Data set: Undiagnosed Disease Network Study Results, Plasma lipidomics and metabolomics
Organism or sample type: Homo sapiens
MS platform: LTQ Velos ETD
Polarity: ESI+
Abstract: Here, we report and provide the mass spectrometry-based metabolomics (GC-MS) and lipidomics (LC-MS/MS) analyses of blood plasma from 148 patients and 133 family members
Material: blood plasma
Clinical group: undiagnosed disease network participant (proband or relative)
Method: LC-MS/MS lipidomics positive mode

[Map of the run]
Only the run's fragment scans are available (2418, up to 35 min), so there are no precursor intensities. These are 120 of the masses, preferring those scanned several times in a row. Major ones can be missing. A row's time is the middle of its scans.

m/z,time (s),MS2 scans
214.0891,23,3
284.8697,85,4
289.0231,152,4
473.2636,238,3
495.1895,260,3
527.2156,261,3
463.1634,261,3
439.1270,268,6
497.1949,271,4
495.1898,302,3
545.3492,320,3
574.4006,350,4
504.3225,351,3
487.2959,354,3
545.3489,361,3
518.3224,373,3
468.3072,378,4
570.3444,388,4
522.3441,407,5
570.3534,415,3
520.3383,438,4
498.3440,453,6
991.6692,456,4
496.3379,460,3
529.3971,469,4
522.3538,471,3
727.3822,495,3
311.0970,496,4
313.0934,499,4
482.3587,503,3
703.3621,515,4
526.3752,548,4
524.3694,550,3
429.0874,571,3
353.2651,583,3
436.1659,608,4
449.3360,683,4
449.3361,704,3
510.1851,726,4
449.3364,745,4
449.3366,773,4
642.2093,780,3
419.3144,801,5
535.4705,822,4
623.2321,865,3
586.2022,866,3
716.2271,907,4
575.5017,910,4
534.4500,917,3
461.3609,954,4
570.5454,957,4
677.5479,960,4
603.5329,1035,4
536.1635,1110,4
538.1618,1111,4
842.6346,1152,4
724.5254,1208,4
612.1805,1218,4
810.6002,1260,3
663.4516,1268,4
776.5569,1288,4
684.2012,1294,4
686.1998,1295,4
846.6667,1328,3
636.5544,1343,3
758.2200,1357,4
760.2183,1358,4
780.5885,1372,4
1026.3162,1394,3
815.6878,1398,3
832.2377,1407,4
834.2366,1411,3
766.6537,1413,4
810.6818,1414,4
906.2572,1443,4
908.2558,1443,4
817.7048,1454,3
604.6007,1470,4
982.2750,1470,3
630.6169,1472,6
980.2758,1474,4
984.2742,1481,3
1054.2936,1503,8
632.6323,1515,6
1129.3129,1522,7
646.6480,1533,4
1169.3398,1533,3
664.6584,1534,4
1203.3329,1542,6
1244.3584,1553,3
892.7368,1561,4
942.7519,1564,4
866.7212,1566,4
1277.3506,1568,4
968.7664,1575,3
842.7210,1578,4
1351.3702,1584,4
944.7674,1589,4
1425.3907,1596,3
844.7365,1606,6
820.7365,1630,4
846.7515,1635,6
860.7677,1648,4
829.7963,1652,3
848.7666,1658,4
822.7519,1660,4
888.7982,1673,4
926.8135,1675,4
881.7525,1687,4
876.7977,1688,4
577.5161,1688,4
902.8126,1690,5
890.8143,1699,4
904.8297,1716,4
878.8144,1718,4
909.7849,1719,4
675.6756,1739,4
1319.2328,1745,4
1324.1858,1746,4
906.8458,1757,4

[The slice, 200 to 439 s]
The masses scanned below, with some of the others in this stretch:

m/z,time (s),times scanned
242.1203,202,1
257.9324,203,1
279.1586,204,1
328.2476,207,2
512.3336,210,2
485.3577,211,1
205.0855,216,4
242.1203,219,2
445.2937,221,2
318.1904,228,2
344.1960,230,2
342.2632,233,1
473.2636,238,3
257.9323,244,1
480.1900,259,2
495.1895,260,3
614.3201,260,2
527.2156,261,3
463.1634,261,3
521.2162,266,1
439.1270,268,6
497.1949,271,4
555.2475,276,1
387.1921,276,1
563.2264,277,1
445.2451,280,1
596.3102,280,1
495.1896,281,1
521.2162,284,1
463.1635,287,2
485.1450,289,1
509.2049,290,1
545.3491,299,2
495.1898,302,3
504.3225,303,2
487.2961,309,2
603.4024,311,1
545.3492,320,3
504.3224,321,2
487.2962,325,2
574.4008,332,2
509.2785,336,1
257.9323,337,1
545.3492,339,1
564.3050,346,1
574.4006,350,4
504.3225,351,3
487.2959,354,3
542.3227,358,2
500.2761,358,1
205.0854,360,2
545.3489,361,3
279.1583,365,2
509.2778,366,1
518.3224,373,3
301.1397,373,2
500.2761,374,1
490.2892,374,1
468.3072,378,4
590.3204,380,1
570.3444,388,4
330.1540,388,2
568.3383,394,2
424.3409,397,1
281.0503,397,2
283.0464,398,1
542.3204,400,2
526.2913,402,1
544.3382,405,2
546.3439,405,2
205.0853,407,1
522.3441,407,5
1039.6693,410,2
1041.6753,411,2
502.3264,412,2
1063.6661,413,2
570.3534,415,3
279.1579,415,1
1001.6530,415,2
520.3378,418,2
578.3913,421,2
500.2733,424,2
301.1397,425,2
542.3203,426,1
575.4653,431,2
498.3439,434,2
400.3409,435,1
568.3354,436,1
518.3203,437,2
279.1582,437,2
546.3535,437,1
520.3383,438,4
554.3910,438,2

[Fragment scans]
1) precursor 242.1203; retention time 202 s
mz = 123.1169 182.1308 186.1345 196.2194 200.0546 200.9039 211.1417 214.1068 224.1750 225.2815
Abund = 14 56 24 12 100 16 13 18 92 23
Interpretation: Tentative composition C12H20NO2S+. A better scan would help confirm this. Some main peaks are unassigned, so the spectrum may be mixed.

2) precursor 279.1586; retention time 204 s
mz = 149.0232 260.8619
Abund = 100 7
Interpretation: Ion C16H23O4+, likely [M+H]+ of C16H22O4; structure open. Likely class: Benzene and substituted derivatives.
Annotated peaks: 149.0232 C8H5O3+ (C8H18O lost)

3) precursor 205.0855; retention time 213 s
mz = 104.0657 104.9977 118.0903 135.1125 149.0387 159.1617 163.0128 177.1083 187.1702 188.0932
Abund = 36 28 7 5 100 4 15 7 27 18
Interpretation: Tentative composition C12H13O3+.

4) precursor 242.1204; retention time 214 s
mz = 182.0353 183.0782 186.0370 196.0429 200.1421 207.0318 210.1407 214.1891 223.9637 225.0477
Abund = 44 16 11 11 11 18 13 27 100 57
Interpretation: Tentative composition C12H20NO2S+. A better scan would help confirm this. Some main peaks are unassigned, so the spectrum may be mixed.

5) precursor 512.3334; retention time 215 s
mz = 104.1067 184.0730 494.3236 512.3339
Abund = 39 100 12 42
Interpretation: Tentatively the lipid LPC 16:0;O (C24H50NO8P, [M+H]+).
Annotated peaks: 104.1067 C5H14NO+; 184.0730 C5H15NO4P+; 494.3236 C24H49NO7P+ (H2O lost); 512.3339 C24H51NO8P+ (precursor)

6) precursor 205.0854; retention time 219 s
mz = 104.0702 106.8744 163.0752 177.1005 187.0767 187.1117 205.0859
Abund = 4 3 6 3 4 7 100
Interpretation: Ion formula C12H13O3+; adduct and structure open. A better scan would help confirm this.

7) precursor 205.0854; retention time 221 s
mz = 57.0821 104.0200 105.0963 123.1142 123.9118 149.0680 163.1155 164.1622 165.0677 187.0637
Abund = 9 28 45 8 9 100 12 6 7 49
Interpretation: Tentative composition C12H13O3+. A better scan would help confirm this. Some main peaks are unassigned, so the spectrum may be mixed.

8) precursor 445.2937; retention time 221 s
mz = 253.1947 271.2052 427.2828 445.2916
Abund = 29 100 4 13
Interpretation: Ion C27H41O5+, likely [M+H]+ of C27H40O5; structure open. Likely class: Steroids and steroid derivatives.
Annotated peaks: 253.1947 C19H25+ (C8H16O5 lost); 271.2052 C19H27O+ (C8H14O4 lost); 427.2828 C27H39O4+ (H2O lost); 445.2916 C27H41O5+ (precursor)

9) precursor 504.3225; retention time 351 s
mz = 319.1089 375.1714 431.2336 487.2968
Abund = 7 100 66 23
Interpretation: Tentative composition C29H47NO4P+.
Annotated peaks: 319.1089 C17H20O4P+ (C12H27N lost); 375.1714 C21H28O4P+ (C8H19N lost); 431.2336 C25H36O4P+ (C4H11N lost); 487.2968 C29H44O4P+ (NH3 lost)
Candidates for C29H43O4P [M+NH4]+, with the chance of each: CC(C)(C)c1cc2c(c(C(C)(C)C)c1)OP(=O)(O)Oc1c(cc(C(C)(C)C)cc1C(C)(C)C)C2 (47%); other (53%)

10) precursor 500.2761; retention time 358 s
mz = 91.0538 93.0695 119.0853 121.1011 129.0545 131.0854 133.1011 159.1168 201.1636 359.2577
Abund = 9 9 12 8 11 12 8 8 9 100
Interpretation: Lipid: LPE 20:5 (C25H42NO7P, [M+H]+).
Annotated peaks: 91.0538 C7H7+; 93.0695 C7H9+; 119.0853 C9H11+; 121.1011 C9H13+; 129.0545 C6H9O3+; 131.0854 C10H11+; 133.1011 C10H13+; 159.1168 C12H15+; 201.1636 C15H21+; 359.2577 C23H35O3+ (C2H8NO4P lost)

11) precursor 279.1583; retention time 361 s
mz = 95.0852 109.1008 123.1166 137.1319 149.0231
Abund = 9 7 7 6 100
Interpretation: Tentatively Dibutyl phthalate, CCCCOC(=O)c1ccccc1C(=O)OCCCC or a related isomer (C16H22O4, [M+H]+). Likely class: Benzene and substituted derivatives.
Annotated peaks: 95.0852 C7H11+ (C9H12O4 lost); 109.1008 C8H13+ (C8H10O4 lost); 123.1166 C9H15+ (C7H8O4 lost); 137.1319 C10H17+ (C6H6O4 lost); 149.0231 C8H5O3+ (C8H18O lost)

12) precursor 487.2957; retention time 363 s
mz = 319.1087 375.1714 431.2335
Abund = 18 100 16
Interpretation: Tentatively CC(C)(C)c1cc2c(c(C(C)(C)C)c1)OP(=O)(O)Oc1c(cc(C(C)(C)C)cc1C(C)(C)C)C2 (C29H43O4P, [M+H]+). Likely class: Organic phosphoric acids and derivatives.
Annotated peaks: 319.1087 C17H20O4P+ (C12H24 lost); 375.1714 C21H28O4P+ (C8H16 lost); 431.2335 C25H36O4P+ (C4H8 lost)
Candidates for C29H43O4P [M+H]+, with the chance of each: CC(C)(C)c1cc2c(c(C(C)(C)C)c1)OP(=O)(O)Oc1c(cc(C(C)(C)C)cc1C(C)(C)C)C2 (54%); CC(C)(C)c1ccc2c(C(C)(C)C)c1Cc1c(C(C)(C)C)ccc(c1C(C)(C)C)OP(=O)(O)O2 (4%); COP1(=O)Oc2c(cc(C(C)(C)C)cc2C(C)(C)C)-c2cc(C(C)(C)C)cc(C(C)(C)C)c2O1 (4%); CC(C)(C)c1cc2c(c(C(C)(C)C)c1)Cc1c(cc(C(C)(C)C)cc1C(C)(C)C)OP(=O)(O)O2 (4%); other (34%)

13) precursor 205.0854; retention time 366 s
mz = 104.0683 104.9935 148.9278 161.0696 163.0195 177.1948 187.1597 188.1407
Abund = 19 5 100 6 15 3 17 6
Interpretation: Tentative composition C12H13O3+. A better scan would help confirm this. Some main peaks are unassigned, so the spectrum may be mixed.

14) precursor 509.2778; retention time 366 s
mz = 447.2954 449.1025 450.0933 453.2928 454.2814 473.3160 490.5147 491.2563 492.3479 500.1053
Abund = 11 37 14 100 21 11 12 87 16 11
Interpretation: Ion formula C29H43NaO4P+; adduct and structure open. Another ion of the same compound would help confirm this.

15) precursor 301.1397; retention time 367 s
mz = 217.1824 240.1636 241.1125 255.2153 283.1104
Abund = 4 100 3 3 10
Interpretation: Ion formula C16H22NaO4+; adduct and structure open. Another ion of the same compound would help confirm this.

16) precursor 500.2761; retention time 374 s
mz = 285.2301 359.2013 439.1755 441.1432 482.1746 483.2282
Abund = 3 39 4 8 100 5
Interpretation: Ion formula C25H43NO7P+; adduct and structure open. A better scan would help confirm this. Some main peaks are unassigned, so the spectrum may be mixed.

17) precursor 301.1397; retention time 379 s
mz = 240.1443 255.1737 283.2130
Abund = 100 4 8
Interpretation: Ion formula C16H22NaO4+; adduct and structure open. Another ion of the same compound would help confirm this.

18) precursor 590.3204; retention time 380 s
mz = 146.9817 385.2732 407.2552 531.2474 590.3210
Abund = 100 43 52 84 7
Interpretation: Tentatively the lipid LPC 22:6 (C30H50NO7P, [M+Na]+).
Annotated peaks: 146.9817 C2H5NaO4P+; 385.2732 C25H37O3+; 531.2474 C27H41NaO7P+ (C3H9N lost); 590.3210 C30H50NNaO7P+ (precursor)

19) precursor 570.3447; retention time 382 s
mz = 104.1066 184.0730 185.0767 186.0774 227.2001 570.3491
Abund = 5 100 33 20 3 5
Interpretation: Likely the lipid LPC 22:6 (C30H50NO7P, [M+H]+). What was isolated is the M+2 isotope of that ion.

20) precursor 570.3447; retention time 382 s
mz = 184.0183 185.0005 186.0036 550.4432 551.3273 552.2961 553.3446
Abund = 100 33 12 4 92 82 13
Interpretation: Tentative composition C30H51NO7P+. What was isolated is the M+2 isotope of that ion.

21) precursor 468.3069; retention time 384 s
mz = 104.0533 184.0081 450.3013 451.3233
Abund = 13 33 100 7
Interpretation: Ion formula C22H47NO7P+; adduct and structure open. A better scan would help confirm this.

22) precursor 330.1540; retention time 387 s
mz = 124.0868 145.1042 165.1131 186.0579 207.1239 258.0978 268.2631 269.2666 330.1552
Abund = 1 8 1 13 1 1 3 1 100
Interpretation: Formula candidates: C16H28NO2S2+ 0.72. If right, neutral C16H27NO2S2, [M+H]+. If C16H28NO2S2+: peaks explained: 258.0978 C12H20NOS2+, 207.1239 C10H23S2+, 186.0579 C8H12NO2S+, 145.1042 C8H17S+.

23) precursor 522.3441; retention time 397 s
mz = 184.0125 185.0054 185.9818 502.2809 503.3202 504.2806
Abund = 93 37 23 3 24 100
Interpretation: Tentative composition C26H51NO7P+. What was isolated is the M+2 isotope of that ion.

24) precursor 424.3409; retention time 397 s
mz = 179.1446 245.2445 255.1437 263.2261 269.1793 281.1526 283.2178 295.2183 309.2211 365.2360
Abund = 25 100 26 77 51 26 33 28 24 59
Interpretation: Tentative composition C25H46NO4+. A better scan would help confirm this.

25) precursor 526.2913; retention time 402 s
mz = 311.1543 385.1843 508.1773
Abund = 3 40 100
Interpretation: Tentative composition C27H45NO7P+. A better scan would help confirm this. Some main peaks are unassigned, so the spectrum may be mixed.

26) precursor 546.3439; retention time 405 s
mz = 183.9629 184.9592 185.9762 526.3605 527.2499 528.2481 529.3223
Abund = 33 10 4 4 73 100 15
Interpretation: Tentative composition C28H51NO7P+. What was isolated is the M+2 isotope of that ion.

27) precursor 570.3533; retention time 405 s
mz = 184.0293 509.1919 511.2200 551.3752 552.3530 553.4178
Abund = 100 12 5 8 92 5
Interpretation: Ion formula C30H53NO7P+; adduct and structure open. A better scan would help confirm this. Some main peaks are unassigned, so the spectrum may be mixed.

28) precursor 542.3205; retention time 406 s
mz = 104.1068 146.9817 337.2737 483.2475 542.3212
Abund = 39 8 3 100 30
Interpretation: Ion C26H50NNaO7P+, likely [M+Na]+ of C26H50NO7P; structure open. Likely class: Glycerophospholipids.
Annotated peaks: 104.1068 C5H14NO+; 146.9817 C2H5NaO4P+; 483.2475 C23H41NaO7P+ (C3H9N lost); 542.3212 C26H50NNaO7P+ (precursor)

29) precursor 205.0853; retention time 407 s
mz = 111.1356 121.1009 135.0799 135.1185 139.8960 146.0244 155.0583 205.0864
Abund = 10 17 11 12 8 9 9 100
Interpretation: Tentative composition C12H13O3+.

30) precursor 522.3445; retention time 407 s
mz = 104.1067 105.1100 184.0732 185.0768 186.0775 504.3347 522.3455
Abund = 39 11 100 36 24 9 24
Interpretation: Tentatively the lipid LPC 18:2 (C26H50NO7P, [M+H]+). What was isolated is the M+2 isotope of that ion.

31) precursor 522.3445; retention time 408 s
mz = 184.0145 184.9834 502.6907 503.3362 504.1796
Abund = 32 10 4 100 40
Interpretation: Tentatively the lipid LPC 18:2 (C26H50NO7P, [M+H]+). What was isolated is the M+2 isotope of that ion.

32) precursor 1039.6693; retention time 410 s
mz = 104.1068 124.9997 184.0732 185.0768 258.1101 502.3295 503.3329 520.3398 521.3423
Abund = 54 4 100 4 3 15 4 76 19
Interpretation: Tentative composition C52H101N2O14P2+. Likely class: Glycerophospholipids.
Annotated peaks: 104.1068 C5H14NO+; 184.0732 C5H15NO4P+

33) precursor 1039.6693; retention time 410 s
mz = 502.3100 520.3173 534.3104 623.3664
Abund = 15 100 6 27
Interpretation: Tentative composition C52H101N2O14P2+. A better scan would help confirm this. Some main peaks are unassigned, so the spectrum may be mixed.

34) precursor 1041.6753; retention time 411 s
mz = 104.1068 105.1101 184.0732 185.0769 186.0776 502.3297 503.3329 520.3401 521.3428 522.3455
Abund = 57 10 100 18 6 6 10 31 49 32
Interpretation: Tentative composition C52H101N2O14P2+. What was isolated is the M+2 isotope of that ion.

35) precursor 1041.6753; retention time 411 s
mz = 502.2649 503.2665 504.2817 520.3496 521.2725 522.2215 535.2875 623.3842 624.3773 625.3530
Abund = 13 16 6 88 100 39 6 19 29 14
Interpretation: Tentative composition C52H101N2O14P2+. What was isolated is the M+2 isotope of that ion.

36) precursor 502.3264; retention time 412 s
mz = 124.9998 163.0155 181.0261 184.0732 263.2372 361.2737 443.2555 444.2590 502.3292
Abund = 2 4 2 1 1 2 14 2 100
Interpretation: Tentative composition C26H49NO6P+.
Annotated peaks: 124.9998 C2H6O4P+; 163.0155 C5H8O4P+; 181.0261 C5H10O5P+; 184.0732 C5H15NO4P+; 361.2737 C23H37O3+; 443.2555 C23H40O6P+ (C3H9N lost); 502.3292 C26H49NO6P+ (precursor)

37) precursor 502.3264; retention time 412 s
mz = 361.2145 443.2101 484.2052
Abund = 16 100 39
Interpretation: Tentative composition C26H49NO6P+. A better scan would help confirm this.

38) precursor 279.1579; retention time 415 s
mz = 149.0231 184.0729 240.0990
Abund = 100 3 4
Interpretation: Tentatively Dibutyl phthalate, CCCCOC(=O)c1ccccc1C(=O)OCCCC or a related isomer (C16H22O4, [M+H]+). Likely class: Benzene and substituted derivatives.
Annotated peaks: 149.0231 C8H5O3+ (C8H18O lost)

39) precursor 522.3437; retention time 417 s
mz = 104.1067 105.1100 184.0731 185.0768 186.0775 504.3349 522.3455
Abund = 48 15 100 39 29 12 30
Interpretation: Mass differences fit H2O to 504.3349. Small ions: 104.1067 C5H14NO+. Commonly read as 104.1067 (choline), though other structures fit.

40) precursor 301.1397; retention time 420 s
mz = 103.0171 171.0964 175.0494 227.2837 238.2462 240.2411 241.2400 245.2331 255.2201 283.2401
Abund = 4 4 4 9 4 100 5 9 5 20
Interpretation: Ion formula C16H22NaO4+; adduct and structure open. Another ion of the same compound would help confirm this.

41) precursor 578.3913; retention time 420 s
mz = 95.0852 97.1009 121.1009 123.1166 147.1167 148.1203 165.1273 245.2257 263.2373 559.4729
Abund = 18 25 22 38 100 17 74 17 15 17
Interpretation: Small ions: 165.1273 C11H17O+, 147.1167 C11H15+, 123.1166 C9H15+, 121.1009 C9H13+, 97.1009 C7H13+, 95.0852 C7H11+.

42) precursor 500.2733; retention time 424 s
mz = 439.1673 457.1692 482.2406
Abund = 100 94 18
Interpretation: Ion formula C23H44NNaO7P+; adduct and structure open. A better scan would help confirm this. Some main peaks are unassigned, so the spectrum may be mixed.

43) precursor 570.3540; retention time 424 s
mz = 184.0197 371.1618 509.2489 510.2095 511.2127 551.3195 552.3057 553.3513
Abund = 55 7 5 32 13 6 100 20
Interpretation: Tentative composition C30H53NO7P+. A better scan would help confirm this. Some main peaks are unassigned, so the spectrum may be mixed.

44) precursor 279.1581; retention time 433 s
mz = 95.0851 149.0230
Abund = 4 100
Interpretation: Tentatively Dibutyl phthalate, CCCCOC(=O)c1ccccc1C(=O)OCCCC or a related isomer (C16H22O4, [M+H]+). Likely class: Benzene and substituted derivatives.
Annotated peaks: 95.0851 C7H11+ (C9H12O4 lost); 149.0230 C8H5O3+ (C8H18O lost)

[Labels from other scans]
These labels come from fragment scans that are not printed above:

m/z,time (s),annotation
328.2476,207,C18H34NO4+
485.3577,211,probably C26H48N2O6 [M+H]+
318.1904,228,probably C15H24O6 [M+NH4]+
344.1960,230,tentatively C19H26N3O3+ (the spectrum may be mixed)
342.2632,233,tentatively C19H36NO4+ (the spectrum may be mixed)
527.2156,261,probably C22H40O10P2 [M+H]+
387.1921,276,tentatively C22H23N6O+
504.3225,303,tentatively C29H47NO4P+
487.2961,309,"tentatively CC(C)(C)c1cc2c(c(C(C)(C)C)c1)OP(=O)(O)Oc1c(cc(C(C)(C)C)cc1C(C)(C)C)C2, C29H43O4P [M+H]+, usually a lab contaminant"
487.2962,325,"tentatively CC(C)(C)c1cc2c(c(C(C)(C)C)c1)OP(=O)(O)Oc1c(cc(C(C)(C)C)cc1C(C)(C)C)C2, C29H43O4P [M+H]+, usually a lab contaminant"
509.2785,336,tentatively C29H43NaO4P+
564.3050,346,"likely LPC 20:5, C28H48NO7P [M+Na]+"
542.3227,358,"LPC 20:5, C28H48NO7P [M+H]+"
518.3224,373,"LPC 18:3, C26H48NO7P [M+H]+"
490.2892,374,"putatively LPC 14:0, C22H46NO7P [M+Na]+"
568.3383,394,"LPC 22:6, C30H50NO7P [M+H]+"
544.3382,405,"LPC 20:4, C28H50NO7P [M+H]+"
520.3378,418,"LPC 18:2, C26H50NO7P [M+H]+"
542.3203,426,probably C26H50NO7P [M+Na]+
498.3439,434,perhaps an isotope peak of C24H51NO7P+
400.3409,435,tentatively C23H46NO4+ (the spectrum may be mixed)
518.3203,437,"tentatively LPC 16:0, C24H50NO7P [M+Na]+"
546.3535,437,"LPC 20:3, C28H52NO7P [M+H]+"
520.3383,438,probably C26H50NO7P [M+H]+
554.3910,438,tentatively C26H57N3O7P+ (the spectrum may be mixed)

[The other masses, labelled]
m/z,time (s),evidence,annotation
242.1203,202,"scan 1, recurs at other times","tentatively C12H20NO2S+ (the spectrum may be mixed) (perhaps background, or a peak's tail)"
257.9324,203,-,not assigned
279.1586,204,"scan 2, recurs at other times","probably C16H22O4 [M+H]+ (perhaps background, or a peak's tail)"
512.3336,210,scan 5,"tentatively LPC 16:0;O, C24H50NO8P [M+H]+"
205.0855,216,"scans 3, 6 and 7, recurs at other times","tentatively C12H13O3+ (perhaps background, or a peak's tail)"
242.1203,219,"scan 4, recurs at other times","tentatively C12H20NO2S+ (the spectrum may be mixed) (perhaps background, or a peak's tail)"
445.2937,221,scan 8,probably C27H40O5 [M+H]+
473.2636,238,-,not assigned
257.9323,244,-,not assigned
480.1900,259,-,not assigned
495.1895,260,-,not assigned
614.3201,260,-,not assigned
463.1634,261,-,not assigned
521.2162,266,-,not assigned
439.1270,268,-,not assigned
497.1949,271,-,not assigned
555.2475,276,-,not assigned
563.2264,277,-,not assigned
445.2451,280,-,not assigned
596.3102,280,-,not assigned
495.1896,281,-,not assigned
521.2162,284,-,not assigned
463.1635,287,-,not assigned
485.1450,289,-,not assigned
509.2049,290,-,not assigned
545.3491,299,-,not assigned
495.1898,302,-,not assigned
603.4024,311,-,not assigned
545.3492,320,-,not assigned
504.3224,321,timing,"probably [M+NH4]+ of the molecule that gives 487.2962 (C29H43O4P), usually a lab contaminant"
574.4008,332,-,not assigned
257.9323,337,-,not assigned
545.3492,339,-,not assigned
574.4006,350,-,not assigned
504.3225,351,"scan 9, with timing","probably [M+NH4]+ of the molecule that gives 487.2959 (C29H43O4P), usually a lab contaminant"
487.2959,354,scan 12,"tentatively CC(C)(C)c1cc2c(c(C(C)(C)C)c1)OP(=O)(O)Oc1c(cc(C(C)(C)C)cc1C(C)(C)C)C2, C29H43O4P [M+H]+, usually a lab contaminant"
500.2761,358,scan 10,"LPE 20:5, C25H42NO7P [M+H]+"
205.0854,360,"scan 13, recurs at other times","tentatively C12H13O3+ (the spectrum may be mixed) (perhaps background, or a peak's tail)"
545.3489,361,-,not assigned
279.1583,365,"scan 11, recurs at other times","tentatively Dibutyl phthalate or an isomer, C16H22O4 [M+H]+, usually a lab contaminant (perhaps background, or a peak's tail)"
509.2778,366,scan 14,probably C29H43NaO4P+
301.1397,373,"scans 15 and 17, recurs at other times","probably C16H22NaO4+ (perhaps background, or a peak's tail)"
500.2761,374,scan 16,probably C25H43NO7P+ (the spectrum may be mixed)
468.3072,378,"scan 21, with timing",probably [M+H]+ of the molecule that gives 490.2892 (putatively LPC 14:0)
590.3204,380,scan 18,"tentatively LPC 22:6, C30H50NO7P [M+Na]+"
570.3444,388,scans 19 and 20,perhaps an isotope peak of C30H51NO7P+
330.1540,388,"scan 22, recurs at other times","not assigned (perhaps background, or a peak's tail)"
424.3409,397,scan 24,tentatively C25H46NO4+
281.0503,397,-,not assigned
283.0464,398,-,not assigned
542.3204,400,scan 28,probably C26H50NO7P [M+Na]+
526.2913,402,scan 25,tentatively C27H45NO7P+ (the spectrum may be mixed)
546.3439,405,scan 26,perhaps an isotope peak of C28H51NO7P+
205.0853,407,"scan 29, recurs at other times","tentatively C12H13O3+ (perhaps background, or a peak's tail)"
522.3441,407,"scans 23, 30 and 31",perhaps an isotope peak of C26H51NO7P+
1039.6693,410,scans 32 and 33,tentatively C52H101N2O14P2+
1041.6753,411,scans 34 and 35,perhaps an isotope peak of C52H101N2O14P2+
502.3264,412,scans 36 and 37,tentatively C26H49NO6P+
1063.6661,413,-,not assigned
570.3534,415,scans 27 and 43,probably C30H53NO7P+ (the spectrum may be mixed)
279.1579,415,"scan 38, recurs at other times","tentatively Dibutyl phthalate or an isomer, C16H22O4 [M+H]+, usually a lab contaminant (perhaps background, or a peak's tail)"
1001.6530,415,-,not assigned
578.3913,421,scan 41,not assigned
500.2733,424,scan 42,probably C23H44NNaO7P+ (the spectrum may be mixed)
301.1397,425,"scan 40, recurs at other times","probably C16H22NaO4+ (perhaps background, or a peak's tail)"
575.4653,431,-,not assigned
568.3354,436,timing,probably [M+Na]+ of the molecule that gives 546.3535 (LPC 20:3)
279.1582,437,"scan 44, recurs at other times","tentatively Dibutyl phthalate or an isomer, C16H22O4 [M+H]+, usually a lab contaminant (perhaps background, or a peak's tail)"

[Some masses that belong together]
- At 325 s, 2 masses probably come from one molecule, tentatively CC(C)(C)c1cc2c(c(C(C)(C)C)c1)OP(=O)(O)Oc1c(cc(C(C)(C)C)cc1C(C)(C)C)C2 (C29H43O4P), usually a lab contaminant: 487.2962 [M+H]+ and 504.3224 [M+NH4]+.
- At 354 s, 2 masses probably come from one molecule, tentatively CC(C)(C)c1cc2c(c(C(C)(C)C)c1)OP(=O)(O)Oc1c(cc(C(C)(C)C)cc1C(C)(C)C)C2 (C29H43O4P), usually a lab contaminant: 487.2959 [M+H]+ and 504.3225 [M+NH4]+.
- At 374 s, 2 masses probably come from one molecule, putatively LPC 14:0 (C22H46NO7P): 490.2892 [M+Na]+ and 468.3072 [M+H]+.
- At 437 s, 2 masses probably come from one molecule, LPC 20:3 (C28H52NO7P): 546.3535 [M+H]+ and 568.3354 [M+Na]+.